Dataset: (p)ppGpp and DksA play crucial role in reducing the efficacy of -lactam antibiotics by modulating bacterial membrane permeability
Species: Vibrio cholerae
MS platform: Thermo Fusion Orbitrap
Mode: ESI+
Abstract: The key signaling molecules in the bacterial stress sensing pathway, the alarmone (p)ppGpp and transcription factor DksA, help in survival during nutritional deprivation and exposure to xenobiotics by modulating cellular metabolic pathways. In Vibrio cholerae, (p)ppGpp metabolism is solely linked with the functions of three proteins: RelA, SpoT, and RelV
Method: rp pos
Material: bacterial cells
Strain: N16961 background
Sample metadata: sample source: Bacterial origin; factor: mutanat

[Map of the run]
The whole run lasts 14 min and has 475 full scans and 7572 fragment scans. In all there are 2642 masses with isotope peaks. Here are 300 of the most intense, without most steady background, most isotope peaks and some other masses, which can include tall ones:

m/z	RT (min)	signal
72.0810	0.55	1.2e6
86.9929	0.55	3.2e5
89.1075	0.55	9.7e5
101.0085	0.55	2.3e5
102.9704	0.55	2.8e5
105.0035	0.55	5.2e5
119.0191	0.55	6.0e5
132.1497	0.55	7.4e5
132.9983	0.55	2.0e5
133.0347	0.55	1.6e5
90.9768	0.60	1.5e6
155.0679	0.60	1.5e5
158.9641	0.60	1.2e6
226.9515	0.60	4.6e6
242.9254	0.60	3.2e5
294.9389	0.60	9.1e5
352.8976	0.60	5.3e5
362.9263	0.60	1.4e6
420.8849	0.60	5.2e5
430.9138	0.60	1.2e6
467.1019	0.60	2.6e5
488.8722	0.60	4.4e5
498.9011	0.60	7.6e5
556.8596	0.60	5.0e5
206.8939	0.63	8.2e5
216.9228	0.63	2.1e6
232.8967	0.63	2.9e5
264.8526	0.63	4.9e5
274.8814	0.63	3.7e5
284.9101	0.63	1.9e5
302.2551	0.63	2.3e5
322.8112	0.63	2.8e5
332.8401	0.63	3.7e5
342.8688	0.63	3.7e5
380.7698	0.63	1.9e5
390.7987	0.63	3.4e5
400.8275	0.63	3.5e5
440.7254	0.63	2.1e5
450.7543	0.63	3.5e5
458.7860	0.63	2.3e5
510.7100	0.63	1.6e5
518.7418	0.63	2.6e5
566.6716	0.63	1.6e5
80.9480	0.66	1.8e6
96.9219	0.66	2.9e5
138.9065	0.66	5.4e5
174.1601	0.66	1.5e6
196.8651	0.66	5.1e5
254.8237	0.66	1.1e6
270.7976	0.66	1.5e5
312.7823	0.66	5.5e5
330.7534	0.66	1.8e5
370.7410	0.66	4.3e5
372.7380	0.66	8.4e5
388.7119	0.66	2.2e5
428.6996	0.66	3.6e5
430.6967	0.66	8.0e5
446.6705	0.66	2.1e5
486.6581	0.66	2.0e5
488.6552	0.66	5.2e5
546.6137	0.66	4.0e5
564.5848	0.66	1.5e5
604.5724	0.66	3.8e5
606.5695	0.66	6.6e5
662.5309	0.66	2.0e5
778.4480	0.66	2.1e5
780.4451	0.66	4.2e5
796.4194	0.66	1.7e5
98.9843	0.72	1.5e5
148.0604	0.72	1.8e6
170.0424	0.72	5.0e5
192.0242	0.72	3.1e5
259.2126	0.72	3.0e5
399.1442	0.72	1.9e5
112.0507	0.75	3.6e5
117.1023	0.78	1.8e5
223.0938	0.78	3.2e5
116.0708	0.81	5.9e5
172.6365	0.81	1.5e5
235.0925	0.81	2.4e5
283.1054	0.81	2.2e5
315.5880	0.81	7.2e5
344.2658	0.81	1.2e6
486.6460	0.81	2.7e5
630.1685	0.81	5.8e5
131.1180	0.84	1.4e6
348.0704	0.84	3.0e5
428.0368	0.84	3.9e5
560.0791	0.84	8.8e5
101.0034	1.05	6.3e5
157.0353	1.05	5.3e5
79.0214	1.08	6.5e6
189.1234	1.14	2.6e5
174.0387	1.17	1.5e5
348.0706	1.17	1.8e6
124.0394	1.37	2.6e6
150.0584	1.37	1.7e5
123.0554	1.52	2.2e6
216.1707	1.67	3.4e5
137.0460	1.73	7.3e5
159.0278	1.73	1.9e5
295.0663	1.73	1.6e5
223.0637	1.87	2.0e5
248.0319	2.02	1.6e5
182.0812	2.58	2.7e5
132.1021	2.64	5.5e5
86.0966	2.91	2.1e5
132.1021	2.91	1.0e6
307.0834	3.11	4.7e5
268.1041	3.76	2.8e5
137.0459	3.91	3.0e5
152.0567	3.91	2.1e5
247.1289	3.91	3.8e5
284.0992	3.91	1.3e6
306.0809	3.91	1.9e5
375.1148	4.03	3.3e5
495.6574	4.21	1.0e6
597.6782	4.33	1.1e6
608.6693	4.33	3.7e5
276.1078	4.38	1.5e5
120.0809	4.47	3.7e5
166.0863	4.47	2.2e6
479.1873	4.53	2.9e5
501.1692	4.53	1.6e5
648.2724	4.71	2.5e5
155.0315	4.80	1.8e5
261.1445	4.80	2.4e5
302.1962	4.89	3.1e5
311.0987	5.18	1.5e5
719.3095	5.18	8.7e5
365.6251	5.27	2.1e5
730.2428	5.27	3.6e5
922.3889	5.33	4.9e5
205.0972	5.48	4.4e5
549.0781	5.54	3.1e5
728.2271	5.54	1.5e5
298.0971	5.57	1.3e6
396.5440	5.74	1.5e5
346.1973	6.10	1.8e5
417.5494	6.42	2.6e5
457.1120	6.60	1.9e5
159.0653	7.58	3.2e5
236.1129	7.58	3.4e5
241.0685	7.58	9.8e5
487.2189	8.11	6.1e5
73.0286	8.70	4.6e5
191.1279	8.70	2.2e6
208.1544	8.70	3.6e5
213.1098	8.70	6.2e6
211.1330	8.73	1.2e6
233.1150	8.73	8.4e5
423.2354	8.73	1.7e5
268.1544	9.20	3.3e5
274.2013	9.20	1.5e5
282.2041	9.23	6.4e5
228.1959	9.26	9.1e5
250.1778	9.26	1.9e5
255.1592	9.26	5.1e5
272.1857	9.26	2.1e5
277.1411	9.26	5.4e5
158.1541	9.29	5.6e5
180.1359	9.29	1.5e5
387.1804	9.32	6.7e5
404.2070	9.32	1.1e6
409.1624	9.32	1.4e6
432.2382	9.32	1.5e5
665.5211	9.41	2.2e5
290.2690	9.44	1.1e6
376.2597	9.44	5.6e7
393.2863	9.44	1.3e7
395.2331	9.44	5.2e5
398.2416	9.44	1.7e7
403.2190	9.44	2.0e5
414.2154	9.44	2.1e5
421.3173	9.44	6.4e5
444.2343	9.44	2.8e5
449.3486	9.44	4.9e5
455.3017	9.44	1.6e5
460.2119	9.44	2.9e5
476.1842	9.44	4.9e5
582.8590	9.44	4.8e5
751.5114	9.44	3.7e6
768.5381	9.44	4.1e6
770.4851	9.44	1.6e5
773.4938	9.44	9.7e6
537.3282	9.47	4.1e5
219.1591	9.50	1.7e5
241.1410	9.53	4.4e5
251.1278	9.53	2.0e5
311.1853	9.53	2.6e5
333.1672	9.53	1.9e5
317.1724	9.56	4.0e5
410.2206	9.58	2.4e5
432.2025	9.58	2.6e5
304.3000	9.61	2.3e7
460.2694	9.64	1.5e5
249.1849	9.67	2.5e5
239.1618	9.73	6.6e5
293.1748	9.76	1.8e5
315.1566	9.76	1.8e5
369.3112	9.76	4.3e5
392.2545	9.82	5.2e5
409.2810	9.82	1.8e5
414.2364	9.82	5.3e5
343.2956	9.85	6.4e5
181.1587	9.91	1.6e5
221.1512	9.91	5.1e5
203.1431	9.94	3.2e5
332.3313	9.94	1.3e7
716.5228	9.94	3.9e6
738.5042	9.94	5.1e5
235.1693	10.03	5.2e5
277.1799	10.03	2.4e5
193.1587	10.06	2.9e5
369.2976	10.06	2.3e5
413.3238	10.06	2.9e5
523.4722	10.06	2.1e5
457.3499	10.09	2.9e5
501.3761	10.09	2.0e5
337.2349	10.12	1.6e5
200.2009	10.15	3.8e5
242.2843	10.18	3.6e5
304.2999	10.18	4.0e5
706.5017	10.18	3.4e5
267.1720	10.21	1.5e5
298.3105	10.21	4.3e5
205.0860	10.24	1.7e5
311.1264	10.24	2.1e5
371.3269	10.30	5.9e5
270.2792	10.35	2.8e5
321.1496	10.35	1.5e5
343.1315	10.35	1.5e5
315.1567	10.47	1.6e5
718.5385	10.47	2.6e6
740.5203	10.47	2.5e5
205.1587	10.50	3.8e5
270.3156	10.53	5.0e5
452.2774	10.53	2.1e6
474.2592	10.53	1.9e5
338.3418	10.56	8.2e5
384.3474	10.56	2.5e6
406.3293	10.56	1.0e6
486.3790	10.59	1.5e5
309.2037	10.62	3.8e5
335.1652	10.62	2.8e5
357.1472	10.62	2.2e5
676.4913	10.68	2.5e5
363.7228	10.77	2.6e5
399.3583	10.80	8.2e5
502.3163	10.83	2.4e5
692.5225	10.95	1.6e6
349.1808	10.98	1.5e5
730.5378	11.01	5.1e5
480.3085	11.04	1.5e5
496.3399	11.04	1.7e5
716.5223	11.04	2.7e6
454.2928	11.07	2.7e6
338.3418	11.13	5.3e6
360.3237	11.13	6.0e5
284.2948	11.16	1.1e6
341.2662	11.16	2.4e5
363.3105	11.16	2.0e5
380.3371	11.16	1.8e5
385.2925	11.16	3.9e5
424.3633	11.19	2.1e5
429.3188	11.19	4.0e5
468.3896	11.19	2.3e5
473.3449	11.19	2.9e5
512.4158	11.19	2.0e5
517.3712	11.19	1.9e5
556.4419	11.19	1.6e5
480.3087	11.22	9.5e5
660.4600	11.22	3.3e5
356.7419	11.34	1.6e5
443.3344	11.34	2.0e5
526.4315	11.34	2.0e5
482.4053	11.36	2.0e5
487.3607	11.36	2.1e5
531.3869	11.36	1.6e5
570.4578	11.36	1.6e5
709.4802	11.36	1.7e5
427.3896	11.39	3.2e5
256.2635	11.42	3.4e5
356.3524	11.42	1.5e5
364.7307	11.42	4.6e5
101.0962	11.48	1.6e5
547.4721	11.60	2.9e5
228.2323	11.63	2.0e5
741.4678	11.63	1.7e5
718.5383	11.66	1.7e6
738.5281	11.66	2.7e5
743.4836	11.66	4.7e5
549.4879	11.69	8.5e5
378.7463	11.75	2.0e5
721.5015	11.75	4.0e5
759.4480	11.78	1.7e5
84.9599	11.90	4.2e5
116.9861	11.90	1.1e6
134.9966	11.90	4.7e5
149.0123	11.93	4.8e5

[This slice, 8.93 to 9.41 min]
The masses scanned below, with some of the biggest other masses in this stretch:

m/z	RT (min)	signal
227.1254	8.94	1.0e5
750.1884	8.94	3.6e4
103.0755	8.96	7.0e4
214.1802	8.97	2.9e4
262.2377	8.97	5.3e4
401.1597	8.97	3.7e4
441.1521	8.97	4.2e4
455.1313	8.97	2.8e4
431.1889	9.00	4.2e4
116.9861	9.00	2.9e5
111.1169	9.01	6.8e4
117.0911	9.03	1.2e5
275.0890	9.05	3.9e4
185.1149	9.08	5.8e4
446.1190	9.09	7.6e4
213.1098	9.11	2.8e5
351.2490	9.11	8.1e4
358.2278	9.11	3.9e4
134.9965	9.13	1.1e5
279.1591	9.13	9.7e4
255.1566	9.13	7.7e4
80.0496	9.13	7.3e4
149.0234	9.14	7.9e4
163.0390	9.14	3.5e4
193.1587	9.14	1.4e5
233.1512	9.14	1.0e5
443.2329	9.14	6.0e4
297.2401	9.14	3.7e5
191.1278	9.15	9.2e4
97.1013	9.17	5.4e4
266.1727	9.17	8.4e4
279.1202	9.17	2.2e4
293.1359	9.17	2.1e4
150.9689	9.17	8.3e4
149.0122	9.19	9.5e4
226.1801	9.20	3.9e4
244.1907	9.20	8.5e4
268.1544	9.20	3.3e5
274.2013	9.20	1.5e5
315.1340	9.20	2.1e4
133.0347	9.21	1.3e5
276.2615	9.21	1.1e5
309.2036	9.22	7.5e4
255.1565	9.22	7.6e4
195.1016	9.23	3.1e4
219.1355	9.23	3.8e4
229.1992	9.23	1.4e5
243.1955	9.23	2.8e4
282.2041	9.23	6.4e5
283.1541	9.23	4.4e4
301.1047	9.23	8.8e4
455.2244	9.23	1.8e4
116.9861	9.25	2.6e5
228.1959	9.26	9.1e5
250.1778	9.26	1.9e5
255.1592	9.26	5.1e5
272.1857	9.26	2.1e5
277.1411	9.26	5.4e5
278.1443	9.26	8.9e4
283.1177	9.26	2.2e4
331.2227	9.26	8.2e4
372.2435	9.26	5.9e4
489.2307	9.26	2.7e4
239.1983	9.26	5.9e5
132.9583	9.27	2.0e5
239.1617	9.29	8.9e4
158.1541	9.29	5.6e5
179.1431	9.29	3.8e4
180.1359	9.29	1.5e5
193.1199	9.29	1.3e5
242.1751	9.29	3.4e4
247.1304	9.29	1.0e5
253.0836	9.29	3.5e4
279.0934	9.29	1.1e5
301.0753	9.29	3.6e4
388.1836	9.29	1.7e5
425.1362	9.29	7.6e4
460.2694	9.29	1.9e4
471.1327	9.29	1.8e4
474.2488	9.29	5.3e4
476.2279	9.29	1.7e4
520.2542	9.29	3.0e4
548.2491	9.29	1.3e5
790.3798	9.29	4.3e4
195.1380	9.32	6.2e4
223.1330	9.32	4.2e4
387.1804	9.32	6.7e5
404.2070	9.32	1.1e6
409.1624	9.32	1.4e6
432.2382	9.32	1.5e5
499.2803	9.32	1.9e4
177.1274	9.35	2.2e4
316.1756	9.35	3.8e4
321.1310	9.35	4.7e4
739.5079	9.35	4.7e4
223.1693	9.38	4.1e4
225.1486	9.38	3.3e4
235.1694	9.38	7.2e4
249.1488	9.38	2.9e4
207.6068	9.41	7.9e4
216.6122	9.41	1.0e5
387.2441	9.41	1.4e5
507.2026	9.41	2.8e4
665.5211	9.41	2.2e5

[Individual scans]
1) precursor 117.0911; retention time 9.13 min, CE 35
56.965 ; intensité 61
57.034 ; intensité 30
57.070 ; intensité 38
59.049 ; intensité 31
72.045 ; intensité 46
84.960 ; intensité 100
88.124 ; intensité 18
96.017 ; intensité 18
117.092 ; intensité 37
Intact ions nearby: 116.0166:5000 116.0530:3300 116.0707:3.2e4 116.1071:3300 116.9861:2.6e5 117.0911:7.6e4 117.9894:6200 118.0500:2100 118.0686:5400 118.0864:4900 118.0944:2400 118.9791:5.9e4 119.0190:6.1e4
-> Ion C6H13O2+, likely [M+H]+ of C6H12O2; structure open. Much of the strong signal is not assigned to this ion. The spectrum may be mixed.

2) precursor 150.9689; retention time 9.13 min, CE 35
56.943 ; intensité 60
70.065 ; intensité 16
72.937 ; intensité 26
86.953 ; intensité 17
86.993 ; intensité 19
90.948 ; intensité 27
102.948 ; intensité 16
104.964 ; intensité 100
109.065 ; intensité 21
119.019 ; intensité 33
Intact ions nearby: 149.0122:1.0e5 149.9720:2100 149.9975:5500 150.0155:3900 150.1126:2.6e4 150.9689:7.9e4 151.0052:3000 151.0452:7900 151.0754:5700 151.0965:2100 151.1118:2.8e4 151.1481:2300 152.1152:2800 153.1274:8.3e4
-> Reads as inorganic or metal-containing ion. Estimated probability 0.80.

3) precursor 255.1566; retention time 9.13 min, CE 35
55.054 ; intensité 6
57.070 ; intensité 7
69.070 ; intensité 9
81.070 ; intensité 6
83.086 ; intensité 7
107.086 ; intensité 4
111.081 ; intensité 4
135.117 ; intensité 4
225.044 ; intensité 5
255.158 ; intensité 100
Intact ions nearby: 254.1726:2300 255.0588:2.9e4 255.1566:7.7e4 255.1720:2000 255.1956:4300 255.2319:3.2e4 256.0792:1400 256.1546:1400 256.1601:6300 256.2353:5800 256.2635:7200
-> Ion C12H24NaO4+, likely [M+Na]+ of C12H24O4; structure open. A better scan would help confirm this. Estimated probability 0.70.

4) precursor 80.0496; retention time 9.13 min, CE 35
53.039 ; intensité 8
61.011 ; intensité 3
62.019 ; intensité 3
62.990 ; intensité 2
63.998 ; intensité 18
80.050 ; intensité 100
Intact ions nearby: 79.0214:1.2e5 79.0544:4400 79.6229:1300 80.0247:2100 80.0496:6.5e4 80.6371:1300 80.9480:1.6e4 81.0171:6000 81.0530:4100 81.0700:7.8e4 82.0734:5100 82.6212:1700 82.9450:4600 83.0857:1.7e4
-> Tentative composition C5H6N+.

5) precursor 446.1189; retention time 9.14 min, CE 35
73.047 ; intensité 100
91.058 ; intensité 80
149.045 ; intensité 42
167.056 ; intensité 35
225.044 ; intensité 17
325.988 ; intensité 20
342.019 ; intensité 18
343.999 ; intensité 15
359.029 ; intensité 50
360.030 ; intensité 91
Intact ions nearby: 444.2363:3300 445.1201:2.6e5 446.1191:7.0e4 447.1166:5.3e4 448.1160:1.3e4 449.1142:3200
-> Reads as siloxane background ion. Estimated probability 0.95.

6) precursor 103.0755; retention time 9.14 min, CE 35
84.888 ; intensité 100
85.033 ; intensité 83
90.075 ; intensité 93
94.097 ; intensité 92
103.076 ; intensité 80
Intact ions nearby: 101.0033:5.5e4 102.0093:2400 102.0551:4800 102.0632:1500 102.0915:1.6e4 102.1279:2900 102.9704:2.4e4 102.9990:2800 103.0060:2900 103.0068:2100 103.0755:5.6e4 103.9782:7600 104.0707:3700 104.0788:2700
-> Ion C5H11O2+, likely [M+H]+ of C5H10O2; structure open. Much of the strong signal is not assigned to this ion.

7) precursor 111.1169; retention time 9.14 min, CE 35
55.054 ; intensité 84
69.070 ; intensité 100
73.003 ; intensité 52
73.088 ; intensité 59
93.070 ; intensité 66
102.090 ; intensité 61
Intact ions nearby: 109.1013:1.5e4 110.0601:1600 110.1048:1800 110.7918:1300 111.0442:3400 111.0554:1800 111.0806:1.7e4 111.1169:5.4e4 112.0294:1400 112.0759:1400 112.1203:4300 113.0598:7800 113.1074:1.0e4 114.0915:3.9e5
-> Composition C8H15+; not identified further. A better scan would help confirm this.

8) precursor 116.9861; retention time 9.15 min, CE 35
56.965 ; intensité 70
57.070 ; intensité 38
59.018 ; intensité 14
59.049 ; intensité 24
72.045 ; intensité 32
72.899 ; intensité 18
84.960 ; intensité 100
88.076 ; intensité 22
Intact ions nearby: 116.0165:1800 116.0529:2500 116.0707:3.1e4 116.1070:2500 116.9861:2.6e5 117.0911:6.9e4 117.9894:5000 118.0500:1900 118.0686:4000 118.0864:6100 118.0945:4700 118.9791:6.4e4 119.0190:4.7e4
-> Reads as inorganic or metal-containing ion. A better scan would help confirm this. Estimated probability 0.78.

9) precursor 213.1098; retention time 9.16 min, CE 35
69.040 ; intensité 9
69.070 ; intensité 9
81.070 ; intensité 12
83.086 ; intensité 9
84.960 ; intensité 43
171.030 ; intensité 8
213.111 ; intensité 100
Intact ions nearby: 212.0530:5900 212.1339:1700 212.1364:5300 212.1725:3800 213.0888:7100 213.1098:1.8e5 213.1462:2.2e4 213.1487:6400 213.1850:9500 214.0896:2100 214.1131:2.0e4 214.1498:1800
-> Composition C9H18NaO4+; not identified further. Another ion of the same compound would help confirm this.

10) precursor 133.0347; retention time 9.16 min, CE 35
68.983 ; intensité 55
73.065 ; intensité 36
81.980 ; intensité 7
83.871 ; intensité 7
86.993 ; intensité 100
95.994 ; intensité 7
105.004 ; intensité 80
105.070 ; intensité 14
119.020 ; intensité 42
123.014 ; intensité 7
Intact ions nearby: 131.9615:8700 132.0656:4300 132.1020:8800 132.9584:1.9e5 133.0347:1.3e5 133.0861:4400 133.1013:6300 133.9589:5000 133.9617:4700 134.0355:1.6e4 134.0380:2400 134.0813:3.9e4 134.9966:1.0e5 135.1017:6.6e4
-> Probably not a sample metabolite as such: magnesium adduct ion, MgC3H9O4+. Estimated probability 0.97. The spectrum may be mixed.

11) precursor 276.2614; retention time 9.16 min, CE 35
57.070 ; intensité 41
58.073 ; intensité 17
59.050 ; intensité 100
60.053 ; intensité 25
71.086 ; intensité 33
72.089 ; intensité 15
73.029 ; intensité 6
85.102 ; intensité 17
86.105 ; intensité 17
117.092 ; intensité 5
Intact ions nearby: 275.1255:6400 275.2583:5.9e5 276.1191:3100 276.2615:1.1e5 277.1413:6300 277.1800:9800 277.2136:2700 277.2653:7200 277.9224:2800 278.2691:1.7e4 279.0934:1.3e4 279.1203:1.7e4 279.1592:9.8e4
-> Ion C16H35O3+, likely [M+H]+ of C16H34O3; structure open. The selected precursor is its M+1 isotope peak. Estimated probability 0.92.

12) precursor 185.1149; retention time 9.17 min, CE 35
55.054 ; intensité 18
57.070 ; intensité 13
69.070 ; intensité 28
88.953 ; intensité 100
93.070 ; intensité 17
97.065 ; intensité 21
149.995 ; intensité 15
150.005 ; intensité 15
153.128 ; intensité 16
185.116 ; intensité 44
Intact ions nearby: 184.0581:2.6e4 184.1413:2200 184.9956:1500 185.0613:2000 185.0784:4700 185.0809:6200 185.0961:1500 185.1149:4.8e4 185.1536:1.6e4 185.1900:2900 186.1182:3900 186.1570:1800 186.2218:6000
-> Tentative composition C8H18NaO3+. Much of the strong signal is not assigned to this ion.

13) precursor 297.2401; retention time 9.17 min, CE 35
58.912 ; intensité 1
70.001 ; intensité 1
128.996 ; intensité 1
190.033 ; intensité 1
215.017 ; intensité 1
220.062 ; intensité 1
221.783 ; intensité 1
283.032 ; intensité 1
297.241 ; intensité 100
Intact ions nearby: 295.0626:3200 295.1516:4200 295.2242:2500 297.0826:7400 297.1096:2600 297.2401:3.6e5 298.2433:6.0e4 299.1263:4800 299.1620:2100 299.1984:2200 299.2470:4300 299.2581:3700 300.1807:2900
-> Composition C16H34NaO3+; not identified further. Another ion of the same compound would help confirm this.

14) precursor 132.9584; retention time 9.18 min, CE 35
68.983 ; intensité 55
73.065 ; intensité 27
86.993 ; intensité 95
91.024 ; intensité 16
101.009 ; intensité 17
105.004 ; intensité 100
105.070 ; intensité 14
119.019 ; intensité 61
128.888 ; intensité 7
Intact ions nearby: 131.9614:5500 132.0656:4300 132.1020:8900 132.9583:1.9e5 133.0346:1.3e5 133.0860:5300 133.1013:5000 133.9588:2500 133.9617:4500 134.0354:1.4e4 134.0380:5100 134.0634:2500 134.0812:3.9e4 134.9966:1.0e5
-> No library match. Formula: undetermined.

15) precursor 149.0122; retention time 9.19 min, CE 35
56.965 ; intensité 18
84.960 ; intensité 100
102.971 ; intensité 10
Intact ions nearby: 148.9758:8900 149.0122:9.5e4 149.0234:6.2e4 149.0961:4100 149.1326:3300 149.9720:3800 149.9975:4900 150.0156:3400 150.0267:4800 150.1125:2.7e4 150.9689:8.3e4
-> Probably not a sample metabolite as such: calcium adduct ion, CaC3H9O4+. Estimated probability 0.96.

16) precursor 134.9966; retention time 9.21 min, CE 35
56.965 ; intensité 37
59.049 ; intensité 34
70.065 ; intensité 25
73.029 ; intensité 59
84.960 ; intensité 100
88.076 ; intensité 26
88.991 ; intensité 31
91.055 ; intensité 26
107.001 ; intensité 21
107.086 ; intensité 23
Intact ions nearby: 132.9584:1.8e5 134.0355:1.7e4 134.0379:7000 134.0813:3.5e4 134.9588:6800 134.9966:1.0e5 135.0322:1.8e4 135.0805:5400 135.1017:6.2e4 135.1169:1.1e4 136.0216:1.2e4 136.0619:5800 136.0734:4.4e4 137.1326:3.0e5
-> Reads as metal adduct ion. A better scan would help confirm this. Estimated probability 0.83. The spectrum may be mixed.

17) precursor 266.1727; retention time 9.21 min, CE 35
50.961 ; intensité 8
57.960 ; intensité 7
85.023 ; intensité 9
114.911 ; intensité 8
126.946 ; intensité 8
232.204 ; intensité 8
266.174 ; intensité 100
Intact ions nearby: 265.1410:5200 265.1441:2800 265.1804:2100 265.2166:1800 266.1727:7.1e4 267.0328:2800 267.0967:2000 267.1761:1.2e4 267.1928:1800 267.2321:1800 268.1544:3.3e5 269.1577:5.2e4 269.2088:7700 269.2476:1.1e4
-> Composition C13H25NNaO3+; not identified further. Another ion of the same compound would help confirm this.

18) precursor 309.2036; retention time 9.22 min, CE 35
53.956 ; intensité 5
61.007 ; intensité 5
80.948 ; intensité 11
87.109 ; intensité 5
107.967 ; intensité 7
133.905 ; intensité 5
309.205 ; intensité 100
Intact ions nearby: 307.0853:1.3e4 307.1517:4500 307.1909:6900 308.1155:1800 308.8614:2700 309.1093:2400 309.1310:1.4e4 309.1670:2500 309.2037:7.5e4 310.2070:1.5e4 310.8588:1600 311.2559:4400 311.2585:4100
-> Tentative composition C16H30NaO4+. A better scan would help confirm this.

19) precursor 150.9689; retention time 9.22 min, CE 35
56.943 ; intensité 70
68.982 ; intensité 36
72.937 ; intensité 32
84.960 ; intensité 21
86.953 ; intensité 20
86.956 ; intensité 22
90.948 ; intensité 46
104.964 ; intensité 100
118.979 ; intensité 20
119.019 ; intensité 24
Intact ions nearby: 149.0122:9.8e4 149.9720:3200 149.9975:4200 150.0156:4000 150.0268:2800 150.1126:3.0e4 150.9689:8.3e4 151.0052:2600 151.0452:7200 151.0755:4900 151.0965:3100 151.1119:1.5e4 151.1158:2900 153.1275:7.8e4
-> Reads as inorganic or metal-containing ion. Estimated probability 0.80.

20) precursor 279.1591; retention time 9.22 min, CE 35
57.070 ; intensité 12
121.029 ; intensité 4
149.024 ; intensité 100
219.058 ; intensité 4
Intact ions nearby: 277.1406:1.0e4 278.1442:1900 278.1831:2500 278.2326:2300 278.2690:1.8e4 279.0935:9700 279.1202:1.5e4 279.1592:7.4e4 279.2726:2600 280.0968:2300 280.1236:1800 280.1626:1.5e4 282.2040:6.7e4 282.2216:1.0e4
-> Likely Dibutyl phthalate, CCCCOC(=O)c1ccccc1C(=O)OCCCC or a close isomer (C16H22O4, [M+H]+). Estimated probability 0.82. Likely class: Benzene and substituted derivatives.

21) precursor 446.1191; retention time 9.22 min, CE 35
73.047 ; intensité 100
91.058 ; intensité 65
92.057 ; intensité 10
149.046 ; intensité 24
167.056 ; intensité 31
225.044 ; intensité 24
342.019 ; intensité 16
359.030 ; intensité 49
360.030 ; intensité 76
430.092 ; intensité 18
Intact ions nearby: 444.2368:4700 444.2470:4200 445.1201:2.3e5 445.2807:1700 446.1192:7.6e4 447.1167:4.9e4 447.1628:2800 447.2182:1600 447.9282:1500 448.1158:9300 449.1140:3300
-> Reads as siloxane background ion. Estimated probability 0.95.

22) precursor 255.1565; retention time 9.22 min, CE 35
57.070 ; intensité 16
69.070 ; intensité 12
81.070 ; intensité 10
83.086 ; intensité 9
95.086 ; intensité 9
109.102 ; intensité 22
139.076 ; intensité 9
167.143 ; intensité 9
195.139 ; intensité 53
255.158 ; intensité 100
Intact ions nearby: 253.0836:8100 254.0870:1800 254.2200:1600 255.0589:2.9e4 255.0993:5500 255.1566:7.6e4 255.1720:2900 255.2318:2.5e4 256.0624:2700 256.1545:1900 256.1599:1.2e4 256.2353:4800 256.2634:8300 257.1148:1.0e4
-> Ion C12H24NaO4+, likely [M+Na]+ of C12H24O4; structure open. A better scan would help confirm this. Estimated probability 0.70.

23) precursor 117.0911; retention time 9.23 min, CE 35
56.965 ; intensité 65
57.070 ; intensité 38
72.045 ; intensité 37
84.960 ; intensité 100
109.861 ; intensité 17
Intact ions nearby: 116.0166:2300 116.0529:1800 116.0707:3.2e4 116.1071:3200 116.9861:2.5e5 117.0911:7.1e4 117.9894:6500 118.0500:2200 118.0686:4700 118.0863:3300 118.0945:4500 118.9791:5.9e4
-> Ion C6H13O2+, likely [M+H]+ of C6H12O2; structure open. Much of the strong signal is not assigned to this ion. The spectrum may be mixed.

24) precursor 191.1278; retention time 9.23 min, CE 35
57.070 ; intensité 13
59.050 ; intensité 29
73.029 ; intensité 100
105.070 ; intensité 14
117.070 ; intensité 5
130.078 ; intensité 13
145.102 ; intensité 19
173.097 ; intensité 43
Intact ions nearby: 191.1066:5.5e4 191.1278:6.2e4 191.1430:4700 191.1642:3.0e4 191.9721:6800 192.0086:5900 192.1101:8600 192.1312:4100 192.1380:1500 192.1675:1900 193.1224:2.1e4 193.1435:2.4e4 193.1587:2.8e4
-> Tentative composition C9H19O4+. This spectrum alone may not be enough to confirm it. Estimated probability 0.84. The spectrum may be mixed.
Candidates for C9H18O4 [M+H]+, with the chance of each:
2-(2-butoxyethoxy)ethyl formate, CCCCOCCOCCOC=O: 0.19
not listed: 0.81

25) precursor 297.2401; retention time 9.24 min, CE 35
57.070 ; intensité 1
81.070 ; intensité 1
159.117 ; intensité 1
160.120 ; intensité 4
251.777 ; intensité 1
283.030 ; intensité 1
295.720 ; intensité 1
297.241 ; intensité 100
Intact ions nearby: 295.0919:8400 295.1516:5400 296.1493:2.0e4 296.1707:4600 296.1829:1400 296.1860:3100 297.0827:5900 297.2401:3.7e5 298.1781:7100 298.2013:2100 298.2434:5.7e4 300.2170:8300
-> Composition C16H34NaO3+; not identified further. Another ion of the same compound would help confirm this.

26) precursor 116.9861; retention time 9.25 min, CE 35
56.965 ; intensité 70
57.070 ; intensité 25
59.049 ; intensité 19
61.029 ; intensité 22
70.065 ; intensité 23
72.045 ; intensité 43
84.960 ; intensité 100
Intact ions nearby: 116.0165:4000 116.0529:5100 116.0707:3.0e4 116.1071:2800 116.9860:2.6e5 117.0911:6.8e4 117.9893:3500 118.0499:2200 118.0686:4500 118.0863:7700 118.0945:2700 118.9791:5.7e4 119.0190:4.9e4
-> Reads as inorganic or metal-containing ion. A better scan would help confirm this. Estimated probability 0.78.

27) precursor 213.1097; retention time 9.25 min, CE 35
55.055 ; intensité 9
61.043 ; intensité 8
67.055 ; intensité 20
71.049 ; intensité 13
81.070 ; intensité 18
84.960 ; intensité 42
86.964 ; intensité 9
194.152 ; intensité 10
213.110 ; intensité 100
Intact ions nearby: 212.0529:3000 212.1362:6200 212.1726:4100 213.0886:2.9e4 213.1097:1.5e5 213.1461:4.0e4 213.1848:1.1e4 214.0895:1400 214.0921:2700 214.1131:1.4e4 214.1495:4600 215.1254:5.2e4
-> Fragment formulas: 81.070 C6H9+, 71.049 C4H7O+, 67.055 C5H7+, 55.055 C4H7+. Tentative composition C9H18NaO4+.

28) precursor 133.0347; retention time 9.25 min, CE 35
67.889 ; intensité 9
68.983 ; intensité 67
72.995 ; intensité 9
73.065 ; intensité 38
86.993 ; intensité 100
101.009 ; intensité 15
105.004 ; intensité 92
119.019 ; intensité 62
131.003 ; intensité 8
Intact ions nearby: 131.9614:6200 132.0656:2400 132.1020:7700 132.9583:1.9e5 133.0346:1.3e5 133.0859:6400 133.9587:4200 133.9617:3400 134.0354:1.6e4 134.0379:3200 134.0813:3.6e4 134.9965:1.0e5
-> Probably not a sample metabolite as such: magnesium adduct ion, MgC3H9O4+. Estimated probability 0.97. The spectrum may be mixed.

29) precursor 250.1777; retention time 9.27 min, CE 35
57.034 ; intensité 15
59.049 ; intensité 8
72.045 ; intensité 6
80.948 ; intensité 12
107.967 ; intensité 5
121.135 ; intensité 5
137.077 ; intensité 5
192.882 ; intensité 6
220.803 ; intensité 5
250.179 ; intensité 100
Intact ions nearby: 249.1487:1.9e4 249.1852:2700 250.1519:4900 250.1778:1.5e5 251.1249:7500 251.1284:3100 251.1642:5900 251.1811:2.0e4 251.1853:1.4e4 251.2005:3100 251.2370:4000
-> Composition C13H25NNaO2+; not identified further. Another ion of the same compound would help confirm this.

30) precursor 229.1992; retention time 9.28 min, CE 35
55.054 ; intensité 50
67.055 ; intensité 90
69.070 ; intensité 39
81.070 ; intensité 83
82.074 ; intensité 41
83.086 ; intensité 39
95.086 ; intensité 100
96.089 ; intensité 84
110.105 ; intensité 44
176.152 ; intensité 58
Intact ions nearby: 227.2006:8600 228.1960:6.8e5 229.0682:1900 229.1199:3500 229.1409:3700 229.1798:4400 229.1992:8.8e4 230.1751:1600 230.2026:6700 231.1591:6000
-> Ion C13H26NO2+, likely [M+H]+ of C13H25NO2; structure open. The selected precursor is its M+1 isotope peak. Estimated probability 0.80.

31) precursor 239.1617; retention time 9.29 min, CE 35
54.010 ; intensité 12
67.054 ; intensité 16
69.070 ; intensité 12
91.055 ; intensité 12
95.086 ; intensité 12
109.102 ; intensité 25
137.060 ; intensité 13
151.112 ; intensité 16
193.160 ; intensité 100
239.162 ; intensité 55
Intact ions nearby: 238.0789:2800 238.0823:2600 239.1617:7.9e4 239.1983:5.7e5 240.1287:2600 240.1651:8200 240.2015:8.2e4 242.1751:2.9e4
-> Assigned product ions: 151.112 C10H15O+, 109.102 C8H13+, 95.086 C7H11+, 67.054 C5H7+. Tentative composition C12H24NaO3+. The spectrum may be mixed.

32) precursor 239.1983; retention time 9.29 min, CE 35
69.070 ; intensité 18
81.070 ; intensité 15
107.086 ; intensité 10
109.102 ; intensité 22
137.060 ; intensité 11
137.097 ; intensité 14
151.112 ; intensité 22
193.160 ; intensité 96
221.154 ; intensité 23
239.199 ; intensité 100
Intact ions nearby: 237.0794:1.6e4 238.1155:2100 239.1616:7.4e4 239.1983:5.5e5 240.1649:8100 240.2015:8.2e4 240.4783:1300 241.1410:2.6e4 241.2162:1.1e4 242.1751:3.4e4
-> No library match. Formula: undetermined.

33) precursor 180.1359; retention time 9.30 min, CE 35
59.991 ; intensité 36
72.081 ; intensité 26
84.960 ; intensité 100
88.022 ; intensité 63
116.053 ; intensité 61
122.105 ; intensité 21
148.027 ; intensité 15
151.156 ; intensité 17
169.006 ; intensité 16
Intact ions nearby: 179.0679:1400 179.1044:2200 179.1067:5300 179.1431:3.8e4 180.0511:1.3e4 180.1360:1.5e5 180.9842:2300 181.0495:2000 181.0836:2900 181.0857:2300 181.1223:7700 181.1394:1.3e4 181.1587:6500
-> Composition C9H19NNaO+; not identified further. Another ion of the same compound would help confirm this. Much of the strong signal is not assigned to this ion.

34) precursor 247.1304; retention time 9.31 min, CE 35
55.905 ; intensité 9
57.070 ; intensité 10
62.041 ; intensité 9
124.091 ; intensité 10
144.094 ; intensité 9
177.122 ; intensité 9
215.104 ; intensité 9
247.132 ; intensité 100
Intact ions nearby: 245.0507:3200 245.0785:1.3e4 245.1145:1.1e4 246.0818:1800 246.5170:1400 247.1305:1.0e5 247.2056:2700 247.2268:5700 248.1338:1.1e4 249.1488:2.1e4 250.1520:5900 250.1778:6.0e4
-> Tentative composition C13H20NaO3+. A better scan would help confirm this.

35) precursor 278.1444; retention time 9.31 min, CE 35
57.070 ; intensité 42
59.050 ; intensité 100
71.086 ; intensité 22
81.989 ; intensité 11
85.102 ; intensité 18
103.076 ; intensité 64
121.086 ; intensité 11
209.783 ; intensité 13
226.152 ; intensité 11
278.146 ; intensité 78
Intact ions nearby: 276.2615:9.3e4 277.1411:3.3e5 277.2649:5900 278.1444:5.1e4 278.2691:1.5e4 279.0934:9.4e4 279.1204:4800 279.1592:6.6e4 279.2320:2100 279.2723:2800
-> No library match. Formula: undetermined. By mass alone: 103.076 C5H11O2+, 85.102 C6H13+, 71.086 C5H11+, 59.050 C3H7O+, 57.070 C4H9+.

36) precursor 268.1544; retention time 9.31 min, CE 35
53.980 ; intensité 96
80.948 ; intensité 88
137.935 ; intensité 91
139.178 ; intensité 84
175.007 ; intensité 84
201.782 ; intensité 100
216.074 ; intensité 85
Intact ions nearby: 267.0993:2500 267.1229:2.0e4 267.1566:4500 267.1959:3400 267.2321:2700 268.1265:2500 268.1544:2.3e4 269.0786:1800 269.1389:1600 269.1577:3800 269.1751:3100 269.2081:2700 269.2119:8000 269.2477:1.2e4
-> Tentative composition C14H22NO4+. Much of the strong signal is not assigned to this ion.

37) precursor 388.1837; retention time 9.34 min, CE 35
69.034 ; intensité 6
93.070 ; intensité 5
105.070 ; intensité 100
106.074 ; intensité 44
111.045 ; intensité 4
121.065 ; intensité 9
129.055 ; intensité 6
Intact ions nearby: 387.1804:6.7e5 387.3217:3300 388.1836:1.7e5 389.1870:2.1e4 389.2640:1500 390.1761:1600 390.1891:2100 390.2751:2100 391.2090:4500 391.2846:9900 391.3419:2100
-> Ion C22H27O6+, likely [M+H]+ of C22H26O6; structure open. The selected precursor is its M+1 isotope peak. Estimated probability 0.86.

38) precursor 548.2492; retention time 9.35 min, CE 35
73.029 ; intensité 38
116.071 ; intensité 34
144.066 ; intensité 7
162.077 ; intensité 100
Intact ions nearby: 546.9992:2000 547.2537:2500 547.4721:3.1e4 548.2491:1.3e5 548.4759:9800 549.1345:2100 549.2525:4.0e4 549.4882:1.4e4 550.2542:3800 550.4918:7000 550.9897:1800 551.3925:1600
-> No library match. Candidate ion formulas, none certain: C28H38NO10+ 0.89. By mass alone: 162.077 C6H12NO4+, 144.066 C6H10NO3+, 116.071 C5H10NO2+, 73.029 C3H5O2+.

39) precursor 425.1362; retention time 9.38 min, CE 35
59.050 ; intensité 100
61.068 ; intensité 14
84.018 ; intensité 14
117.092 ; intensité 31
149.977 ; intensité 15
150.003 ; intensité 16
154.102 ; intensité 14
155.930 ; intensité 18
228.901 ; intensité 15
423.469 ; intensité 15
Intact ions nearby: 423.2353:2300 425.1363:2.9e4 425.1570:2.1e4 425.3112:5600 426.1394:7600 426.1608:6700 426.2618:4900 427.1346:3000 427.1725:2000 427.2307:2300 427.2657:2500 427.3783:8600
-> Composition C22H26KO6+; not identified further. Another ion of the same compound would help confirm this.

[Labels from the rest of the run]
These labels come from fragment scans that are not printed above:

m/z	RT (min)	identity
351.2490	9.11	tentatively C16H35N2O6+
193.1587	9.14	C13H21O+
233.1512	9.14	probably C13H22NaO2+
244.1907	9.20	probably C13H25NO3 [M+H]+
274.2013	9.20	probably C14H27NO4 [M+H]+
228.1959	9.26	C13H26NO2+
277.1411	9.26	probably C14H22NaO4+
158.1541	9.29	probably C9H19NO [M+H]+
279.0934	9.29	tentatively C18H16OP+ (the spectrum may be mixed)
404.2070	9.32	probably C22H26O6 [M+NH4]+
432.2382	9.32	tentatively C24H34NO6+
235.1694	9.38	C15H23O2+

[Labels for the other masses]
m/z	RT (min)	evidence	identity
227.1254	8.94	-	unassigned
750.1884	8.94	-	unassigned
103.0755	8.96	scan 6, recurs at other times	probably C5H10O2 [M+H]+ (the spectrum may be mixed) (perhaps background, or a peak's tail)
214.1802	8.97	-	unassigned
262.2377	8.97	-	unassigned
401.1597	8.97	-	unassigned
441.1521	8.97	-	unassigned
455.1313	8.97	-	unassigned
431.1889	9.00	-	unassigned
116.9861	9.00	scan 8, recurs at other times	probably an inorganic or metal-containing ion (perhaps background, or a peak's tail)
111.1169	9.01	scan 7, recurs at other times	probably C8H15+ (perhaps background, or a peak's tail)
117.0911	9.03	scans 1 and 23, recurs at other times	probably C6H12O2 [M+H]+ (the spectrum may be mixed) (perhaps background, or a peak's tail)
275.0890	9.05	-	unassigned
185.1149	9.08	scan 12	tentatively C8H18NaO3+ (the spectrum may be mixed)
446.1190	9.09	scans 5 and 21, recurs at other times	probably a siloxane background ion (perhaps background, or a peak's tail)
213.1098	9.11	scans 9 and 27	probably C9H18NaO4+
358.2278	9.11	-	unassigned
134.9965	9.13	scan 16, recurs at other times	probably a metal adduct ion (perhaps background, or a peak's tail)
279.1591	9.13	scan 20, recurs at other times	likely Dibutyl phthalate or an isomer, C16H22O4 [M+H]+, usually a lab contaminant (perhaps background, or a peak's tail)
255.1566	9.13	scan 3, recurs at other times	probably C12H24O4 [M+Na]+ (perhaps background, or a peak's tail)
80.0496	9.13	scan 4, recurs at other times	tentatively C5H6N+ (perhaps background, or a peak's tail)
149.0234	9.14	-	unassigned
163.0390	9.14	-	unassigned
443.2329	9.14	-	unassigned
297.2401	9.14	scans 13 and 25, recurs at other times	probably C16H34NaO3+ (perhaps background, or a peak's tail)
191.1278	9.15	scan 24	tentatively C9H19O4+ (the spectrum may be mixed)
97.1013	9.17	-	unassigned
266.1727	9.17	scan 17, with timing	probably [M+Na]+ of the molecule that gives 244.1907 (C13H25NO3)
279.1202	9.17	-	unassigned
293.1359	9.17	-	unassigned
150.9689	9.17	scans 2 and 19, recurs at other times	probably an inorganic or metal-containing ion (perhaps background, or a peak's tail)
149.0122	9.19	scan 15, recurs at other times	probably a calcium adduct ion (perhaps background, or a peak's tail)
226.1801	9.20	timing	probably [M+H-H2O]+ of the molecule that gives 244.1907 (C13H25NO3)
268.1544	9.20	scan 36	tentatively C14H22NO4+ (the spectrum may be mixed)
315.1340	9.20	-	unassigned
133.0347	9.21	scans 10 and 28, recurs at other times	probably a magnesium adduct ion (perhaps background, or a peak's tail)
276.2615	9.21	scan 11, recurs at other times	perhaps an isotope peak of C16H35O3+ (perhaps background, or a peak's tail)
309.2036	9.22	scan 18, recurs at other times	tentatively C16H30NaO4+ (perhaps background, or a peak's tail)
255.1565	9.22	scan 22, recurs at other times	probably C12H24O4 [M+Na]+ (perhaps background, or a peak's tail)
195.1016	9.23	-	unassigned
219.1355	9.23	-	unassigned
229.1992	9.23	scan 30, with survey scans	probably an isotope peak of 228.1959
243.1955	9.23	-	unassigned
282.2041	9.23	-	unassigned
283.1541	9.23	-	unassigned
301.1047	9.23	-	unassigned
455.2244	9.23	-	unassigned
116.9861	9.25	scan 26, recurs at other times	probably an inorganic or metal-containing ion (perhaps background, or a peak's tail)
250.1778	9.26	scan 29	probably C13H25NNaO2+
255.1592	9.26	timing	probably [M+H]+ of the molecule that gives 277.1411 (C14H22O4)
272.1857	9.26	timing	probably [M+NH4]+ of the molecule that gives 277.1411 (C14H22O4)
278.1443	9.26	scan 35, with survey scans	probably an isotope peak of 277.1411
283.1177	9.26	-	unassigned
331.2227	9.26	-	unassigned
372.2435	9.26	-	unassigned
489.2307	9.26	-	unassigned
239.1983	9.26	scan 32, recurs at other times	unassigned (perhaps background, or a peak's tail)
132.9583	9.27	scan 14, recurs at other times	unassigned (perhaps background, or a peak's tail)
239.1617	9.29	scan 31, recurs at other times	tentatively C12H24NaO3+ (the spectrum may be mixed) (perhaps background, or a peak's tail)
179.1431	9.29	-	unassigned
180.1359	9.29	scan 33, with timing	probably [M+Na]+ of the molecule that gives 158.1541 (C9H19NO)
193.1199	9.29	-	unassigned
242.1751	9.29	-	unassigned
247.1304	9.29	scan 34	tentatively C13H20NaO3+
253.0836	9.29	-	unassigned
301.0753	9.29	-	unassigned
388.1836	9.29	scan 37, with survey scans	probably an isotope peak of 387.1804
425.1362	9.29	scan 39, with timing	probably [M+K]+ of the molecule that gives 404.2070 (C22H26O6)
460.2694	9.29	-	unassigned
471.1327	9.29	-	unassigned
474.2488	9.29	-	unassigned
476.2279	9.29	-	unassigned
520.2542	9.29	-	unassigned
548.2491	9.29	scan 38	unassigned
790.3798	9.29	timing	probably [2M+NH4]+ of the molecule that gives 404.2070 (C22H26O6)
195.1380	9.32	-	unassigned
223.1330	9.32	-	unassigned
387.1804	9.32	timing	probably [M+H]+ of the molecule that gives 404.2070 (C22H26O6)
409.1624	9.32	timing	probably [M+Na]+ of the molecule that gives 404.2070 (C22H26O6)
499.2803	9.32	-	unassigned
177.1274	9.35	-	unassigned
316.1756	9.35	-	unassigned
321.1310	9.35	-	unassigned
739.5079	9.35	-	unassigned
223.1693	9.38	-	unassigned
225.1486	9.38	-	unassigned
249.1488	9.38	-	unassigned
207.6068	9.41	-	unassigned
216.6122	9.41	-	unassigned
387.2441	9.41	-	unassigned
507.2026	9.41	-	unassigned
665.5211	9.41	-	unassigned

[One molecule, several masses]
- At 9.20 min, 3 masses probably come from one molecule, C13H25NO3: 244.1907 [M+H]+, 266.1727 [M+Na]+ and 226.1801 [M+H-H2O]+.
- At 9.26 min, 3 masses probably come from one molecule, C14H22O4: 277.1411 [M+Na]+, 255.1592 [M+H]+ and 272.1857 [M+NH4]+.
- At 9.29 min, 2 masses probably come from one molecule, C9H19NO: 158.1541 [M+H]+ and 180.1359 [M+Na]+.
- At 9.32 min, 5 masses probably come from one molecule, C22H26O6: 404.2070 [M+NH4]+, 387.1804 [M+H]+, 409.1624 [M+Na]+, 425.1362 [M+K]+ and 790.3798 [2M+NH4]+.